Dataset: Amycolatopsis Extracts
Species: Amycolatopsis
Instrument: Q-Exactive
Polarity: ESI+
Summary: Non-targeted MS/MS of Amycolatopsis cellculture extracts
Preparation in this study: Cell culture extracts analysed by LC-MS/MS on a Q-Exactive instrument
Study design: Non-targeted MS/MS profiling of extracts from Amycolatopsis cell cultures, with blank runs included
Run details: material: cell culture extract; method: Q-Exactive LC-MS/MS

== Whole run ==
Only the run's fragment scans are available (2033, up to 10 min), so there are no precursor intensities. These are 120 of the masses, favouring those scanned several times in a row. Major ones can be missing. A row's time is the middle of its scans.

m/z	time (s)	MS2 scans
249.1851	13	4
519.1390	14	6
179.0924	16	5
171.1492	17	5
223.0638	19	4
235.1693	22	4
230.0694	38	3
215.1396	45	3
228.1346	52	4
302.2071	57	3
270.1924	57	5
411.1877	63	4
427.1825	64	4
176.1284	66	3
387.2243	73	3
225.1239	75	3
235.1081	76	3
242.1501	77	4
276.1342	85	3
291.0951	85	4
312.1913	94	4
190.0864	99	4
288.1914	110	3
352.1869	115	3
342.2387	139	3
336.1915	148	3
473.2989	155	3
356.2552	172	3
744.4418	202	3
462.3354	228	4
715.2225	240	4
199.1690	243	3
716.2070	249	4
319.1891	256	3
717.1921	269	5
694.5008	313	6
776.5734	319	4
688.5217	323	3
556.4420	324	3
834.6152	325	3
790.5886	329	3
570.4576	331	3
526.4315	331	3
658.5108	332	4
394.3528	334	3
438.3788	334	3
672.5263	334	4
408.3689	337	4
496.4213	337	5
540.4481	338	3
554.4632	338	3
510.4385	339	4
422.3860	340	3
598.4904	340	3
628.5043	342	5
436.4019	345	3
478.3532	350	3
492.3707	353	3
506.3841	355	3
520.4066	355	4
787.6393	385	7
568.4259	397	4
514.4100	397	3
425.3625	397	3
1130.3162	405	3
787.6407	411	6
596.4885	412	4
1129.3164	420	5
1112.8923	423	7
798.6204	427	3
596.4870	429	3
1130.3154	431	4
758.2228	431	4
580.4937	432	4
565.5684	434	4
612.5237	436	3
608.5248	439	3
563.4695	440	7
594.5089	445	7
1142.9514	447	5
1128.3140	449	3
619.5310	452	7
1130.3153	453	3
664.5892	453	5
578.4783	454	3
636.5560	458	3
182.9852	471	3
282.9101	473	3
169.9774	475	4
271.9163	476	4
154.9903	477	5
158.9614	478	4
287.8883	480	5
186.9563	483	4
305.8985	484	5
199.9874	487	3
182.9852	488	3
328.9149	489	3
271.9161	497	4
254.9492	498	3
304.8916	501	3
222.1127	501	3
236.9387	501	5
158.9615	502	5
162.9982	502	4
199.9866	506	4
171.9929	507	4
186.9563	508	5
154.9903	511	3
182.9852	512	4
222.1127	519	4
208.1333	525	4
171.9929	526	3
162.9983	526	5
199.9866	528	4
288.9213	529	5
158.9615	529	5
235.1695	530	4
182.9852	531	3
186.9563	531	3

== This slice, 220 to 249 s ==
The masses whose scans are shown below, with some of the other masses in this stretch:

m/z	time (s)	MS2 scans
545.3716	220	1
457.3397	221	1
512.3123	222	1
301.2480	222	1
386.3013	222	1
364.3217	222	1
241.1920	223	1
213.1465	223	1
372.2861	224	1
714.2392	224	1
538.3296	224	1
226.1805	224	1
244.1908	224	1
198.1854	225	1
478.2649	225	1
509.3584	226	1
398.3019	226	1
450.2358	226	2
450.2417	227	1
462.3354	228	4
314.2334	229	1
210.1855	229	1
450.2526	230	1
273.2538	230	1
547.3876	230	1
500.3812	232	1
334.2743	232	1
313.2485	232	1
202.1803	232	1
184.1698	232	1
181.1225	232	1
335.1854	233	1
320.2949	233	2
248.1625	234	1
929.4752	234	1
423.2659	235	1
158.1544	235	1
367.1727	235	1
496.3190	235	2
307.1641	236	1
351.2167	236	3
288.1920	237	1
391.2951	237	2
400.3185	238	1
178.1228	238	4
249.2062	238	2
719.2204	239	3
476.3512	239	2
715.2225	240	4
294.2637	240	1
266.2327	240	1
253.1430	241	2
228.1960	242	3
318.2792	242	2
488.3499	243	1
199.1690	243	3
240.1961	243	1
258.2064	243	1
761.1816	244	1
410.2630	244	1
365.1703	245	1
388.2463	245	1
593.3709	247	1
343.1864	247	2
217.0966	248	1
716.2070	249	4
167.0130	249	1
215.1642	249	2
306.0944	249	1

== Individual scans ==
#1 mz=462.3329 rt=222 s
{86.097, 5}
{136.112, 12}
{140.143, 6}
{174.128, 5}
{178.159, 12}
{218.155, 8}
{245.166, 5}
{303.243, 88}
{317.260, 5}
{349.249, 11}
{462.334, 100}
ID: Tentative formulas, best first: C26H44N3O4+, score 0.76. The first would be C26H43N3O4 as [M+H]+. Under C26H44N3O4+: fragments: 349.249 C20H33N2O3+, 317.260 C20H33N2O+, 303.243 C19H31N2O+, 245.166 C15H21N2O+, 218.155 C14H20NO+, 178.159 C12H20N+, 174.128 C12H16N+, 140.143 C9H18N+, 136.112 C9H14N+, 86.097 C5H12N+.

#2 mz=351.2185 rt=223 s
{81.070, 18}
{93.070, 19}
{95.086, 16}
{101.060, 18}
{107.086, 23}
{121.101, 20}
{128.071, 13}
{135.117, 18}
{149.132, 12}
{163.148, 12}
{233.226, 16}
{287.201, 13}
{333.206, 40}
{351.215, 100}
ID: By mass alone: 163.148 C12H19+, 149.132 C11H17+, 135.117 C10H15+, 121.101 C9H13+, 107.086 C8H11+, 101.060 C5H9O2+, 95.086 C7H11+, 93.070 C7H9+, 81.070 C6H9+.

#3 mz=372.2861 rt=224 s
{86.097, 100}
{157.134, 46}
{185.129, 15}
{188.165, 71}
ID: Likely formula C19H37N3O4 ([M+H]+, ion C19H38N3O4+). (p = 0.99). Likely class: Polypeptides.
Peaks:
  188.165 = C10H22NO2+
  185.129 = C9H17N2O2+
  157.134 = C8H17N2O+
  86.097 = C5H12N+

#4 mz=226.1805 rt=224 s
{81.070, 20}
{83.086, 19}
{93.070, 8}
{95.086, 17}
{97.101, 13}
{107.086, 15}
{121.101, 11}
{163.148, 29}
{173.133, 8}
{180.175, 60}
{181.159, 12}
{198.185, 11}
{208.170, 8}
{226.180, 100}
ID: Level 3: related to the [M+H-H2O]+ ion of Brassylic acid, O=C(O)CCCCCCCCCCCC(=O)O, with +HN -O (-0.9840 Da). Ion formula C13H24NO2+. Most simply O replaced by NH (such as acid to amide), position undetermined. The scaffold is a hypothesis.
Peaks:
  226.180 = C13H24NO2+ precursor
  208.170 = C13H22NO+
  181.159 = C12H21O+
  180.175 = C12H22N+
  173.133 = C13H17+
  163.148 = C12H19+
  121.101 = C9H13+
  107.086 = C8H11+
  97.101 = C7H13+
  95.086 = C7H11+
  93.070 = C7H9+
  83.086 = C6H11+
  81.070 = C6H9+

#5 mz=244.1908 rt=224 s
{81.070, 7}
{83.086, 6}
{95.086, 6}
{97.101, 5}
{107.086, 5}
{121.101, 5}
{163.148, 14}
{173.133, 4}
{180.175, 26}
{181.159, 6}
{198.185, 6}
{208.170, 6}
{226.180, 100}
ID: Likely formula C13H25NO3 ([M+H]+, ion C13H26NO3+). (p = 0.99).
Peaks:
  226.180 = C13H24NO2+
  208.170 = C13H22NO+
  198.185 = C12H24NO+
  181.159 = C12H21O+
  180.175 = C12H22N+
  173.133 = C13H17+
  163.148 = C12H19+
  121.101 = C9H13+
  107.086 = C8H11+
  97.101 = C7H13+
  95.086 = C7H11+
  83.086 = C6H11+
  81.070 = C6H9+
Ranked candidates for C13H25NO3 [M+H]+:
  13-amino-13-oxotridecanoic acid, NC(=O)CCCCCCCCCCCC(=O)O (in silico): 21%
  not listed: 79%

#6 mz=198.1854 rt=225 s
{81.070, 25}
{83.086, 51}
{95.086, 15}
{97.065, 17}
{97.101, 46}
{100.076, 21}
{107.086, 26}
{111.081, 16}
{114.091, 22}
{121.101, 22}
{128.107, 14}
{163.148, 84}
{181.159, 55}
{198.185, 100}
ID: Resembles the [M+H-H2O]+ spectrum of 3-hydroxylauric acid (CCCCCCCCCC(O)CC(=O)O, m/z 199.1693); the precursor differs by +HN -O. Ion formula C12H24NO+. Most simply O replaced by NH (such as acid to amide), position undetermined.
Peaks:
  198.185 = C12H24NO+ precursor
  181.159 = C12H21O+
  163.148 = C12H19+
  128.107 = C7H14NO+
  121.101 = C9H13+
  114.091 = C6H12NO+
  111.081 = C7H11O+
  107.086 = C8H11+
  100.076 = C5H10NO+
  97.101 = C7H13+
  97.065 = C6H9O+
  95.086 = C7H11+
  83.086 = C6H11+
  81.070 = C6H9+

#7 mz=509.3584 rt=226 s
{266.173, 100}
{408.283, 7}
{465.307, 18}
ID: Likely formula C13H25NO3 ([2M+Na]+, ion C26H50N2NaO6+). This ion alone may not settle the call. (p = 0.79).
Peaks:
  266.173 = C13H25NNaO3+

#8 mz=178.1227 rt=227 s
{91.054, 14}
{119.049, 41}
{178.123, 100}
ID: Ion formula C11H16NO+; adduct and structure open. (p = 1.00).
Peaks:
  178.123 = C11H16NO+ precursor
  119.049 = C8H7O+
  91.054 = C7H7+
Ranked candidates for C11H16NO [M]+:
  trimethyl(phenacyl)azanium, C[N+](C)(C)CC(=O)c1ccccc1: 28%
  (2-formylphenyl)methyl-trimethylazanium, C[N+](C)(C)Cc1ccccc1C=O: 18%
  [(E)-2-(4-hydroxyphenyl)ethenyl]-trimethylazanium, C[N+](C)(C)C=Cc1ccc(O)cc1: 13%
  trimethyl-(4-methylbenzoyl)azanium, Cc1ccc(C(=O)[N+](C)(C)C)cc1: 5%
  not listed: 36%

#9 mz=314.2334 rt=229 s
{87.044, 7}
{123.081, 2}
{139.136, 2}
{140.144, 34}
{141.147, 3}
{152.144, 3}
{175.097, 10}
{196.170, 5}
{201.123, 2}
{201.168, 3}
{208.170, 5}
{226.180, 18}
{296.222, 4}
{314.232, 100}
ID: Best ion formula, uncertain: C17H32NO4+. (p = 0.84).
Peaks:
  314.232 = C17H32NO4+ precursor
  296.222 = C17H30NO3+
  226.180 = C13H24NO2+
  208.170 = C13H22NO+
  196.170 = C12H22NO+
  175.097 = C8H15O4+
  152.144 = C10H18N+
  140.144 = C9H18N+
  123.081 = C8H11O+
  87.044 = C4H7O2+

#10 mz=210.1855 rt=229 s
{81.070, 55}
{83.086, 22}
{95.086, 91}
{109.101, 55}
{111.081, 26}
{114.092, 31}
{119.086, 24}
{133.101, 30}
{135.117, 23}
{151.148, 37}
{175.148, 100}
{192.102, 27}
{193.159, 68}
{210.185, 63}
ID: Ion formula C13H24NO+; adduct and structure open. (p = 0.99).
Peaks:
  210.185 = C13H24NO+ precursor
  193.159 = C13H21O+
  175.148 = C13H19+
  151.148 = C11H19+
  135.117 = C10H15+
  133.101 = C10H13+
  114.092 = C6H12NO+
  111.081 = C7H11O+
  109.101 = C8H13+
  95.086 = C7H11+
  83.086 = C6H11+
  81.070 = C6H9+

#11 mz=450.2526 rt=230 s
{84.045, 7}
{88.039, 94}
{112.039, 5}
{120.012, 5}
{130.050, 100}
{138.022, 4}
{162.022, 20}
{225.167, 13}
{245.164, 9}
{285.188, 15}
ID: By mass alone: 130.050 C5H8NO3+, 112.039 C5H6NO2+, 88.039 C3H6NO2+, 84.045 C4H6NO+. Tentative formulas, best first: C21H40NO7S+, score 0.26.

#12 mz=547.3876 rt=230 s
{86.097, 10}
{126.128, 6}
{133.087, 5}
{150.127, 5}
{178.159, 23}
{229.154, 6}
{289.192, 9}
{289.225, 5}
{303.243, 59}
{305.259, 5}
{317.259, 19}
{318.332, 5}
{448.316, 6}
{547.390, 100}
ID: By mass alone: 133.087 C6H13O3+, 126.128 C8H16N+, 86.097 C5H12N+. Often a marker: 86.097 (leucine or isoleucine immonium); isomers are possible.

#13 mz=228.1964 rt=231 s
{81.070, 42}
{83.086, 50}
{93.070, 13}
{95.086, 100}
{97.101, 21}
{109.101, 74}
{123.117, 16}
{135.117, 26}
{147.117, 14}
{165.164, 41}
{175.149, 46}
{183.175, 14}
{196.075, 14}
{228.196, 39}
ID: Ion formula C13H26NO2+; adduct and structure open. (p = 1.00).
Peaks:
  228.196 = C13H26NO2+ precursor
  183.175 = C12H23O+
  175.149 = C13H19+
  165.164 = C12H21+
  147.117 = C11H15+
  135.117 = C10H15+
  123.117 = C9H15+
  109.101 = C8H13+
  97.101 = C7H13+
  95.086 = C7H11+
  93.070 = C7H9+
  83.086 = C6H11+
  81.070 = C6H9+

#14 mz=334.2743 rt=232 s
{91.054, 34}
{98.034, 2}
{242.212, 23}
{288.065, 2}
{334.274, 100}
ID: Likely formula C21H36NO2 ([M]+, ion C21H36NO2+). (p = 0.93).
Peaks:
  334.274 = C21H36NO2+ precursor
  242.212 = C14H28NO2+
  91.054 = C7H7+
Ranked candidates for C21H36NO2 [M]+:
  C[N+](C)(CCCCCCCCCCCC(=O)O)Cc1ccccc1 (in silico): 23%
  not listed: 77%

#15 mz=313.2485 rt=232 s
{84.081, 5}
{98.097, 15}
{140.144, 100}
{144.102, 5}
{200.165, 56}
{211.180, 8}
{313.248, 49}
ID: Ion formula C17H33N2O3+; adduct and structure open. (p = 0.96). Likely class: Carboxylic acids and derivatives.
Peaks:
  313.248 = C17H33N2O3+ precursor
  211.180 = C12H23N2O+
  200.165 = C11H22NO2+
  144.102 = C7H14NO2+
  140.144 = C9H18N+
  98.097 = C6H12N+
  84.081 = C5H10N+

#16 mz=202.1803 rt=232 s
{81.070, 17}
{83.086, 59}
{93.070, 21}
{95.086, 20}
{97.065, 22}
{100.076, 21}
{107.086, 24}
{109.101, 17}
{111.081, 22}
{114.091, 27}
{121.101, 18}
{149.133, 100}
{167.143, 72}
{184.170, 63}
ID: Ion formula C11H24NO2+; adduct and structure open. (p = 1.00).
Peaks:
  184.170 = C11H22NO+
  167.143 = C11H19O+
  149.133 = C11H17+
  121.101 = C9H13+
  114.091 = C6H12NO+
  111.081 = C7H11O+
  109.101 = C8H13+
  107.086 = C8H11+
  100.076 = C5H10NO+
  97.065 = C6H9O+
  95.086 = C7H11+
  93.070 = C7H9+
  83.086 = C6H11+
  81.070 = C6H9+

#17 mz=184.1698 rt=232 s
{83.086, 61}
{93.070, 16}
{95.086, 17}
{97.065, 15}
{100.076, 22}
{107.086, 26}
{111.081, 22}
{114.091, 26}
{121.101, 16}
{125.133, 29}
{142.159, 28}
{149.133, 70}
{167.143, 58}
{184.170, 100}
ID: Ion formula C11H22NO+; adduct and structure open. (p = 1.00).
Peaks:
  184.170 = C11H22NO+ precursor
  167.143 = C11H19O+
  149.133 = C11H17+
  142.159 = C9H20N+
  125.133 = C9H17+
  121.101 = C9H13+
  114.091 = C6H12NO+
  111.081 = C7H11O+
  107.086 = C8H11+
  100.076 = C5H10NO+
  97.065 = C6H9O+
  95.086 = C7H11+
  93.070 = C7H9+
  83.086 = C6H11+

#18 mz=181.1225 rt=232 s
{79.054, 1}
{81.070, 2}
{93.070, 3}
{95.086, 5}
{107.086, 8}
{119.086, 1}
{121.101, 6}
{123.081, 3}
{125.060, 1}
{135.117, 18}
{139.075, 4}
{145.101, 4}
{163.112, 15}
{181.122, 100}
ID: Putatively Dihydroactinidiolide (C11H16O2, [M+H]+): CC12CCCC(C)(C)C1=CC(=O)O2 Stereochemistry is not determined.
Peaks:
  181.122 = C11H17O2+ precursor
  163.112 = C11H15O+
  145.101 = C11H13+
  139.075 = C8H11O2+
  135.117 = C10H15+
  125.060 = C7H9O2+
  123.081 = C8H11O+
  121.101 = C9H13+
  119.086 = C9H11+
  107.086 = C8H11+
  95.086 = C7H11+
  93.070 = C7H9+
  81.070 = C6H9+

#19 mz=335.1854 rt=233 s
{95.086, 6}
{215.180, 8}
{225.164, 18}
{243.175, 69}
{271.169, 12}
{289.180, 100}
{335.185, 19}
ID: Likely formula C19H26O5 ([M+H]+, ion C19H27O5+). (p = 0.93).
Peaks:
  335.185 = C19H27O5+ precursor
  289.180 = C18H25O3+
  271.169 = C18H23O2+
  243.175 = C17H23O+
  225.164 = C17H21+
  215.180 = C16H23+
  95.086 = C7H11+

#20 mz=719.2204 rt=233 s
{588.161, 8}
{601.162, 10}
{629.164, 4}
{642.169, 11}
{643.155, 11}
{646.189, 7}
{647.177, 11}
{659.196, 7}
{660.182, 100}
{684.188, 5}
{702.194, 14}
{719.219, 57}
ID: Losses from the precursor: NH3 to 702.194. Tentative formulas, best first: C35H35N4O13+, score 0.50. Under C35H35N4O13+: fragments: 702.194 C35H32N3O13+, 660.182 C33H30N3O12+, 659.196 C33H31N4O11+, 646.189 C34H32NO12+, 643.155 C33H27N2O12+, 642.169 C33H28N3O11+, 588.161 C30H26N3O10+.

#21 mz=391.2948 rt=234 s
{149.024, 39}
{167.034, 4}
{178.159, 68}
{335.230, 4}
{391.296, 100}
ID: Likely formula C23H38N2O3 ([M+H]+, ion C23H39N2O3+). (p = 0.71).
Peaks:
  391.296 = C23H39N2O3+ precursor
  178.159 = C12H20N+
  149.024 = C8H5O3+

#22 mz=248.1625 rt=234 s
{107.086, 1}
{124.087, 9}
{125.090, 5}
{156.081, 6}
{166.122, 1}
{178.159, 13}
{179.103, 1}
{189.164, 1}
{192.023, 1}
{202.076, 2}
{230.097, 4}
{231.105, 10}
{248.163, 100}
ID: Best ion formula, uncertain: C13H23NNaO2+. This ion alone may not settle the call.

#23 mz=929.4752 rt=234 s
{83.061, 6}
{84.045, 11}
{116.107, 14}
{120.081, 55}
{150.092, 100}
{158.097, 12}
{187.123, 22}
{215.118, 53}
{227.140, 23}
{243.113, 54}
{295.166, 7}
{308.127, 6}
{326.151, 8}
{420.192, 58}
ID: By mass alone: 158.097 C11H12N+, 150.092 C9H12NO+, 120.081 C8H10N+, 84.045 C4H6NO+, 83.061 C4H7N2+. Often a marker: 120.081 (phenylalanine immonium); isomers are possible.

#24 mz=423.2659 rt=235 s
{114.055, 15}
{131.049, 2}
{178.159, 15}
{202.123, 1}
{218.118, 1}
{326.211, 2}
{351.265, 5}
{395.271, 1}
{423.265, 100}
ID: Ion formula C26H35N2O3+; adduct and structure open. (p = 0.99).
Peaks:
  423.265 = C26H35N2O3+ precursor
  395.271 = C25H35N2O2+
  326.211 = C21H28NO2+
  218.118 = C13H16NO2+
  202.123 = C13H16NO+
  178.159 = C12H20N+
  131.049 = C9H7O+
  114.055 = C5H8NO2+

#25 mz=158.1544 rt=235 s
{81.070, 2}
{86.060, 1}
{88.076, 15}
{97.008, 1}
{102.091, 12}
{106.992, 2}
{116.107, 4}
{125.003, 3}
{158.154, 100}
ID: Likely formula C9H19NO ([M+H]+, ion C9H20NO+). (p = 0.99).
Peaks:
  158.154 = C9H20NO+ precursor
  116.107 = C6H14NO+
  102.091 = C5H12NO+
  88.076 = C4H10NO+
  86.060 = C4H8NO+
  81.070 = C6H9+

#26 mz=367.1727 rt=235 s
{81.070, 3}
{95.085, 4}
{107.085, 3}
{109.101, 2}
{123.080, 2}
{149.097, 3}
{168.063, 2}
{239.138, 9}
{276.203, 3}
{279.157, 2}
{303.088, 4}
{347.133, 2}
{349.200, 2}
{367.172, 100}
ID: By mass alone: 149.097 C10H13O+, 109.101 C8H13+, 107.085 C8H11+, 95.085 C7H11+, 81.070 C6H9+.

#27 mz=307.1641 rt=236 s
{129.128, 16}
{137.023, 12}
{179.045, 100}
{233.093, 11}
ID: Tentative formulas, best first: C16H23N2O4+, score 0.37.

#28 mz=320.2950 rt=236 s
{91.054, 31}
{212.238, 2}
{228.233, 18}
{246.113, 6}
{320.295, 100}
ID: Likely formula C21H38NO ([M]+, ion C21H38NO+). (p = 0.91).
Peaks:
  320.295 = C21H38NO+ precursor
  228.233 = C14H30NO+
  212.238 = C14H30N+
  91.054 = C7H7+
Ranked candidates for C21H38NO [M]+:
  benzyl-(12-hydroxydodecyl)-dimethylazanium, C[N+](C)(CCCCCCCCCCCCO)Cc1ccccc1: 48%
  benzyl-(2-hydroxydodecyl)-dimethylazanium, CCCCCCCCCCC(O)C[N+](C)(C)Cc1ccccc1: 12%
  benzyl-(11-hydroxydodecyl)-dimethylazanium, CC(O)CCCCCCCCCC[N+](C)(C)Cc1ccccc1: 10%
  not listed: 30%

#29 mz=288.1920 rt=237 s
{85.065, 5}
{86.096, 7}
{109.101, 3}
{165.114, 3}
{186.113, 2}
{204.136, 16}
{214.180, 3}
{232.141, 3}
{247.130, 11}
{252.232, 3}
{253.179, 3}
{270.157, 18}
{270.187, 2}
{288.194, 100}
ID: By mass alone: 109.101 C8H13+, 86.096 C5H12N+, 85.065 C5H9O+. Often a marker: 86.096 (leucine or isoleucine immonium); isomers are possible.

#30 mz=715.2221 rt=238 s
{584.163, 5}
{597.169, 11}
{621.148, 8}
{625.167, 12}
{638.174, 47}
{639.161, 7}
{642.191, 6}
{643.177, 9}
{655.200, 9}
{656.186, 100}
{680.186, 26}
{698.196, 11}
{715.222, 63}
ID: Best ion formula, uncertain: C34H36N4NaO12+. (p = 0.51).
Peaks:
  715.222 = C34H36N4NaO12+ precursor
  698.196 = C34H33N3NaO12+
  655.200 = C32H32N4NaO10+
  639.161 = C32H28N2NaO11+
  584.163 = C29H27N3NaO9+

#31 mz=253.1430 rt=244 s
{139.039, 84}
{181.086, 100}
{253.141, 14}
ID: Best ion formula, uncertain: C14H21O4+. (p = 0.90).
Peaks:
  253.141 = C14H21O4+ precursor
  181.086 = C10H13O3+
  139.039 = C7H7O3+

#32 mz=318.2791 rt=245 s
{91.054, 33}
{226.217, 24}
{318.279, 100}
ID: Ion formula C21H36NO+; adduct and structure open. (p = 0.99).
Peaks:
  318.279 = C21H36NO+ precursor
  226.217 = C14H28NO+
  91.054 = C7H7+

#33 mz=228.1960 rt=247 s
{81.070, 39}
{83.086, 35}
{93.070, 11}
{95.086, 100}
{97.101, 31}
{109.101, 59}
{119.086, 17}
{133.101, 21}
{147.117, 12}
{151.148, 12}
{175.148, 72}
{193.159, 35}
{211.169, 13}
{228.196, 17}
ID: Ion formula C13H26NO2+; adduct and structure open. (p = 1.00).
Peaks:
  228.196 = C13H26NO2+ precursor
  211.169 = C13H23O2+
  193.159 = C13H21O+
  175.148 = C13H19+
  151.148 = C11H19+
  147.117 = C11H15+
  133.101 = C10H13+
  119.086 = C9H11+
  109.101 = C8H13+
  97.101 = C7H13+
  95.086 = C7H11+
  93.070 = C7H9+
  83.086 = C6H11+
  81.070 = C6H9+

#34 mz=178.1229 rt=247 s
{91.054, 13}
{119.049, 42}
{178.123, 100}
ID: Ion formula C11H16NO+; adduct and structure open. (p = 1.00).
Peaks:
  178.123 = C11H16NO+ precursor
  119.049 = C8H7O+
  91.054 = C7H7+
Ranked candidates for C11H16NO [M]+:
  trimethyl(phenacyl)azanium, C[N+](C)(C)CC(=O)c1ccccc1: 28%
  (2-formylphenyl)methyl-trimethylazanium, C[N+](C)(C)Cc1ccccc1C=O: 18%
  [(E)-2-(4-hydroxyphenyl)ethenyl]-trimethylazanium, C[N+](C)(C)C=Cc1ccc(O)cc1: 13%
  trimethyl-(4-methylbenzoyl)azanium, Cc1ccc(C(=O)[N+](C)(C)C)cc1: 5%
  not listed: 36%

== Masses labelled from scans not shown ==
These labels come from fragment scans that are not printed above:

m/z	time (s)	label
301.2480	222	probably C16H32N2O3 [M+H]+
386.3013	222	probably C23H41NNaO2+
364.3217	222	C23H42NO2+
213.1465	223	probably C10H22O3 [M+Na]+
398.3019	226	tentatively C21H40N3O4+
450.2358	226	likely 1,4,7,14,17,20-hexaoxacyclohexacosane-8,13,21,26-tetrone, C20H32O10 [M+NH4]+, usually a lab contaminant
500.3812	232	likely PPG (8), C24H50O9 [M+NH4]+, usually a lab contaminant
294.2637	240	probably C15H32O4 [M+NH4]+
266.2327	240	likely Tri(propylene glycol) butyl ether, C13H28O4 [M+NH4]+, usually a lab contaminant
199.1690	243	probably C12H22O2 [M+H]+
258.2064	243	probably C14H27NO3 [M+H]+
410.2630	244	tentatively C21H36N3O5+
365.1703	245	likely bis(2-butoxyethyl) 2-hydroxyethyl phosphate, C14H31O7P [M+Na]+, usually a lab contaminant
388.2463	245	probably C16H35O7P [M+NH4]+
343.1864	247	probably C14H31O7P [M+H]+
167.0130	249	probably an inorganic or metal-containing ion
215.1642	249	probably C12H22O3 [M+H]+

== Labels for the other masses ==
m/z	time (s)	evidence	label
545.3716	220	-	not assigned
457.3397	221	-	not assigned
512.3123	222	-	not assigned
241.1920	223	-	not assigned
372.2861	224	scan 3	probably C19H37N3O4 [M+H]+
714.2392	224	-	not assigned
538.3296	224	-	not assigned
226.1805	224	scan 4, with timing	probably [M+H-H2O]+ of the molecule that gives 244.1908 (C13H25NO3)
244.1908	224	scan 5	probably C13H25NO3 [M+H]+
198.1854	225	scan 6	C12H24NO+
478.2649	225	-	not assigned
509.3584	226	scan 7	probably C13H25NO3 [2M+Na]+
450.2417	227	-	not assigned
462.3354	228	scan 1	not assigned
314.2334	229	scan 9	tentatively C17H32NO4+
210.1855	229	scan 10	C13H24NO+
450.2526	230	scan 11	not assigned
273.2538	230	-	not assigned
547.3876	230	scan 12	not assigned
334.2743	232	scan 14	probably C21H36NO2 [M]+
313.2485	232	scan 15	C17H33N2O3+
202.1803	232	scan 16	C11H24NO2+
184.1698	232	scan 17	C11H22NO+
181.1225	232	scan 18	putatively Dihydroactinidiolide, C11H16O2 [M+H]+
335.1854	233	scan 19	probably C19H26O5 [M+H]+
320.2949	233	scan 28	probably C21H38NO [M]+
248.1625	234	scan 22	tentatively C13H23NNaO2+
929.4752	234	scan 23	not assigned
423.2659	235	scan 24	C26H35N2O3+
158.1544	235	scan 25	probably C9H19NO [M+H]+
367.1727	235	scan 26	not assigned
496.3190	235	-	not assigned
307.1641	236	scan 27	not assigned
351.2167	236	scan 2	not assigned
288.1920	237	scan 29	not assigned
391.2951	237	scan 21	probably C23H38N2O3 [M+H]+
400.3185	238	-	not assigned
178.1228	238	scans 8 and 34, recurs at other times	C11H16NO+ (perhaps background, or a peak's tail)
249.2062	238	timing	probably [M+H]+ of the molecule that gives 266.2327 (likely Tri(propylene glycol) butyl ether), usually a lab contaminant
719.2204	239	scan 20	not assigned
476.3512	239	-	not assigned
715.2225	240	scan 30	tentatively C34H36N4NaO12+
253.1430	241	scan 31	tentatively C14H21O4+
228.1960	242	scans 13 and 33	C13H26NO2+
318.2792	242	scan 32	C21H36NO+
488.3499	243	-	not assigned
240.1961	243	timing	probably [M+H-H2O]+ of the molecule that gives 258.2064 (C14H27NO3)
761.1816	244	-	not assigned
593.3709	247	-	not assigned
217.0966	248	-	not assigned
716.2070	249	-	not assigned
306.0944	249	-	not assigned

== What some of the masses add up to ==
- At 224 s, 2 masses probably come from one molecule, C13H25NO3: 244.1908 [M+H]+ and 226.1805 [M+H-H2O]+.
- At 240 s, 2 masses probably come from one molecule, likely Tri(propylene glycol) butyl ether (C13H28O4), usually a lab contaminant: 266.2327 [M+NH4]+ and 249.2062 [M+H]+.
- At 243 s, 2 masses probably come from one molecule, C14H27NO3: 258.2064 [M+H]+ and 240.1961 [M+H-H2O]+.